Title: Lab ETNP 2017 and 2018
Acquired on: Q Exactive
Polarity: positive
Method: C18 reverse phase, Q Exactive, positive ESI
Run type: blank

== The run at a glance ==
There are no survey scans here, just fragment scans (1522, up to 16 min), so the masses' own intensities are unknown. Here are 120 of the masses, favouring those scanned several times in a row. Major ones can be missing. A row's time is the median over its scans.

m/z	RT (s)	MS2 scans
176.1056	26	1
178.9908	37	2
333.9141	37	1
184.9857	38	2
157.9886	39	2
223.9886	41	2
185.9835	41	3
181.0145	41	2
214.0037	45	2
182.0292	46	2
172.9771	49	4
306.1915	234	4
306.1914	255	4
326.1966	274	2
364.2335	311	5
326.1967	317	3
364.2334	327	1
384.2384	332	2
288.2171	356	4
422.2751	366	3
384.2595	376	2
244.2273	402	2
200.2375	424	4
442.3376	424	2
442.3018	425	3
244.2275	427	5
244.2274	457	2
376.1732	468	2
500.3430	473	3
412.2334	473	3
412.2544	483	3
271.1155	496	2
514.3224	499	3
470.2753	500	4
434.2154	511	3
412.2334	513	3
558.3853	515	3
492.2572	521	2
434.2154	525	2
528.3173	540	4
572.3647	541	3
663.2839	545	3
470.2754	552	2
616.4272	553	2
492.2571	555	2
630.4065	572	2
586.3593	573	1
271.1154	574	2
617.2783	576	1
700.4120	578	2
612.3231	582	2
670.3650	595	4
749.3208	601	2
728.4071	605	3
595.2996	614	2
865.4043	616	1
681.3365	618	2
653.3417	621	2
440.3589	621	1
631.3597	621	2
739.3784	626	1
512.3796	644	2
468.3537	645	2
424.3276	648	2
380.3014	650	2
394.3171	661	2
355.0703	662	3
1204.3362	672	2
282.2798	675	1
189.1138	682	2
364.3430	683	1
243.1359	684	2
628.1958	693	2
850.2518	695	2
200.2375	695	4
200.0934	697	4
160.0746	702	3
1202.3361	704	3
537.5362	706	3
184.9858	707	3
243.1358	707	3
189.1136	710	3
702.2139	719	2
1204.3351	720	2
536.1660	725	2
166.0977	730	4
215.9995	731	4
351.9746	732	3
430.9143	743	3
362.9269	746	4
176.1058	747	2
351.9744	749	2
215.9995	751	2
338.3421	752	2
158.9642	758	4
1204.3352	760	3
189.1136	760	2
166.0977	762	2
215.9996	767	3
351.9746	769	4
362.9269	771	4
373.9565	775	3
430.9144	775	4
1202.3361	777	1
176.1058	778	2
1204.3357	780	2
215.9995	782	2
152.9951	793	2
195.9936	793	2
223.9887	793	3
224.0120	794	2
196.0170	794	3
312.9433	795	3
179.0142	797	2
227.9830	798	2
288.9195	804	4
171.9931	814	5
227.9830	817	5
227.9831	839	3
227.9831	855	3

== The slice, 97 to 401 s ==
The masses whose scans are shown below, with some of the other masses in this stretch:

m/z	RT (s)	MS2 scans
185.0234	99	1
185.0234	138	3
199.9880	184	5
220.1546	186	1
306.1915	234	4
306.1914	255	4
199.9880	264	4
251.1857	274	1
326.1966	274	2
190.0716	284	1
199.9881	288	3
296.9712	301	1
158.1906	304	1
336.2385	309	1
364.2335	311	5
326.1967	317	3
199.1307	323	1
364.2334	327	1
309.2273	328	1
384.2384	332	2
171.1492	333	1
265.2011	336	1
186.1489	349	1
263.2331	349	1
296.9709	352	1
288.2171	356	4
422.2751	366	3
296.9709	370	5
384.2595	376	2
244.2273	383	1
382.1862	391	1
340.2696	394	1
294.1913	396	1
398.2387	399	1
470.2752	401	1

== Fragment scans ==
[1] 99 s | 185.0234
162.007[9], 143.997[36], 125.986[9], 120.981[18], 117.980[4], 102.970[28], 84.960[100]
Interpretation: Reads as calcium adduct ion (CaC5H9N2O3+).

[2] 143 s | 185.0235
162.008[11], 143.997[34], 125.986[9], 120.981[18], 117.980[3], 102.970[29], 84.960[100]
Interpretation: Reads as calcium adduct ion (CaC5H9N2O3+).

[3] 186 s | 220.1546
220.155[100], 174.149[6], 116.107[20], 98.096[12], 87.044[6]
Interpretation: Ion C10H22NO4+, likely [M+H]+ of C10H21NO4; structure open.
Chance of each structure for C10H21NO4 [M+H]+:
  2-[bis(2-hydroxypropyl)amino]-2-methylpropanoic acid, CC(O)CN(CC(C)O)C(C)(C)C(=O)O, p=0.14
  4-[bis(2-hydroxypropyl)amino]butanoic acid, CC(O)CN(CCCC(=O)O)CC(C)O, p=0.08
  Miglustat, CCCCN1CC(O)C(O)C(O)C1CO, p=0.03
  something else, p=0.75
Fragment ions:
  220.155 C10H22NO4+ precursor
  174.149 C9H20NO2+ loss of CH2O2
  116.107 C6H14NO+
  98.096 C6H12N+
  87.044 C4H7O2+

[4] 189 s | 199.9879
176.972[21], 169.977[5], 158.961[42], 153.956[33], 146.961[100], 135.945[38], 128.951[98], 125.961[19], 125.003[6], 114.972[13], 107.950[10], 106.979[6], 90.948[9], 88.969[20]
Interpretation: Reads as inorganic or metal-containing ion.

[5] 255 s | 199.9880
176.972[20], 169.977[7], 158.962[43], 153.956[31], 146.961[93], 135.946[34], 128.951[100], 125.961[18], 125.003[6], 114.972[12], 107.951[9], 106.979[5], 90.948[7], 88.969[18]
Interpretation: Reads as inorganic or metal-containing ion.

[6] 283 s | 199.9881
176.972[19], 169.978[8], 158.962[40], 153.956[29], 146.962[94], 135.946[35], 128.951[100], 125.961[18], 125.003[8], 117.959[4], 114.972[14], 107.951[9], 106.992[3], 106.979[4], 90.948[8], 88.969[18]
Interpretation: Reads as inorganic or metal-containing ion.

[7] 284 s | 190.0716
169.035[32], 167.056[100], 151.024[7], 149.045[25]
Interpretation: Reads as siloxane background ion.

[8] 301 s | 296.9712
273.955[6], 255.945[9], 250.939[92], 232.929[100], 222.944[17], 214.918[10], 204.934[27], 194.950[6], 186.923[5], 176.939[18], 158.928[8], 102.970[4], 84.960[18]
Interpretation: Reads as inorganic or metal-containing ion.

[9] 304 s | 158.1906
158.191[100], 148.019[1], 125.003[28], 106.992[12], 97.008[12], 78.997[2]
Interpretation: The ion is C10H24N+. This scan alone may not settle the call.

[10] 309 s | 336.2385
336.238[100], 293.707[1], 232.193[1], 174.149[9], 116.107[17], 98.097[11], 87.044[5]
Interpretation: Ion formula probably C16H34NO6+.
Fragment ions:
  336.238 C16H34NO6+ precursor
  174.149 C9H20NO2+
  116.107 C6H14NO+
  98.097 C6H12N+
  87.044 C4H7O2+

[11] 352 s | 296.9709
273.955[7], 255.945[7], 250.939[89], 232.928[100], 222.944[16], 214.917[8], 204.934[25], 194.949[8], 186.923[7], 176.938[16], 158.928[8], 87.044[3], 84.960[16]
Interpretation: Reads as inorganic or metal-containing ion.

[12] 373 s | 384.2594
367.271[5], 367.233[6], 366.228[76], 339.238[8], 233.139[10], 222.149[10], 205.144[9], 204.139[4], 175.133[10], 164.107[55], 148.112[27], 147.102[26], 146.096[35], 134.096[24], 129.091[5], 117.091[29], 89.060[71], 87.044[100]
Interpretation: Ion formula probably C17H38NO8+.
Fragment ions:
  339.238 C16H35O7+ loss of CH3NO
  205.144 C10H21O4+
  204.139 C13H18NO+
  175.133 C9H19O3+
  164.107 C10H14NO+
  148.112 C10H14N+
  147.102 C7H15O3+
  146.096 C10H12N+
  134.096 C9H12N+
  129.091 C7H13O2+
  117.091 C6H13O2+
  89.060 C4H9O2+
  87.044 C4H7O2+

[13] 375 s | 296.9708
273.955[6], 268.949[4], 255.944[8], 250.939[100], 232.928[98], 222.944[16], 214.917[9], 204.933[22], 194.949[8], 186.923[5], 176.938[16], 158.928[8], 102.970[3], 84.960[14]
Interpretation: Reads as inorganic or metal-containing ion.

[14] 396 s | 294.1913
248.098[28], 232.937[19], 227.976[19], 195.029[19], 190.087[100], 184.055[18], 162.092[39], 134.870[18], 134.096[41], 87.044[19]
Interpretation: Ion formula probably C13H28NO6+. Another ion of the same compound would help confirm this.

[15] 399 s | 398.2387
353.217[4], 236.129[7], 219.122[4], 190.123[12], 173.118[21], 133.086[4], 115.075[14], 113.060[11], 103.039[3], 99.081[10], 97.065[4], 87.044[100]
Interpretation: Ion C17H36NO9+, likely [M+NH4]+ of C17H32O9; structure open.
Fragment ions:
  353.217 C16H33O8+ loss of CH3NO
  219.122 C10H19O5+
  190.123 C12H16NO+
  173.118 C9H17O3+
  115.075 C6H11O2+
  113.060 C6H9O2+
  99.081 C6H11O+
  87.044 C4H7O2+

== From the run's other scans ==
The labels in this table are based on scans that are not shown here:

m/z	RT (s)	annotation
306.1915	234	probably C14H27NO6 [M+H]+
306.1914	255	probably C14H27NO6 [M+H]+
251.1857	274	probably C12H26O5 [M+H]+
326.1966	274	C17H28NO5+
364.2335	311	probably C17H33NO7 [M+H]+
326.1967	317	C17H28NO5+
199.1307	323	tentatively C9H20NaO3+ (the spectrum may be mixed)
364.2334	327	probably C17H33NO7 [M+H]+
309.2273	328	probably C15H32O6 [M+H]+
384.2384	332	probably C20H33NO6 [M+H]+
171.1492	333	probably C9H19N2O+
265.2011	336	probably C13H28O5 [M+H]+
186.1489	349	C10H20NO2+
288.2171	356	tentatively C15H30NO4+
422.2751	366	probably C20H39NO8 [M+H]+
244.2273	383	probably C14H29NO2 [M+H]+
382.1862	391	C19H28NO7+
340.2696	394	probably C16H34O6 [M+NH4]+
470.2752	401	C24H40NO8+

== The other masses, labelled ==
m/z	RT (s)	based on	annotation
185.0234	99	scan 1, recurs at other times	probably a calcium adduct ion (perhaps background, or a peak's tail)
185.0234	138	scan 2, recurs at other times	probably a calcium adduct ion (perhaps background, or a peak's tail)
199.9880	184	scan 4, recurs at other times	probably an inorganic or metal-containing ion (perhaps background, or a peak's tail)
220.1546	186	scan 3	probably C10H21NO4 [M+H]+
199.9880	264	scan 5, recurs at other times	probably an inorganic or metal-containing ion (perhaps background, or a peak's tail)
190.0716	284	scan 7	probably a siloxane background ion
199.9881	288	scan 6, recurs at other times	probably an inorganic or metal-containing ion (perhaps background, or a peak's tail)
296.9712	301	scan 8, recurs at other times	probably an inorganic or metal-containing ion (perhaps background, or a peak's tail)
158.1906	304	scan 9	probably C10H24N+
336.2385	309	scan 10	tentatively C16H34NO6+
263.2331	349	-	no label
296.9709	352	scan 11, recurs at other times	probably an inorganic or metal-containing ion (perhaps background, or a peak's tail)
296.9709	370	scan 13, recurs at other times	probably an inorganic or metal-containing ion (perhaps background, or a peak's tail)
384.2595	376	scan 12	tentatively C17H38NO8+
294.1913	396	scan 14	tentatively C13H28NO6+
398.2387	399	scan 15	probably C17H32O9 [M+NH4]+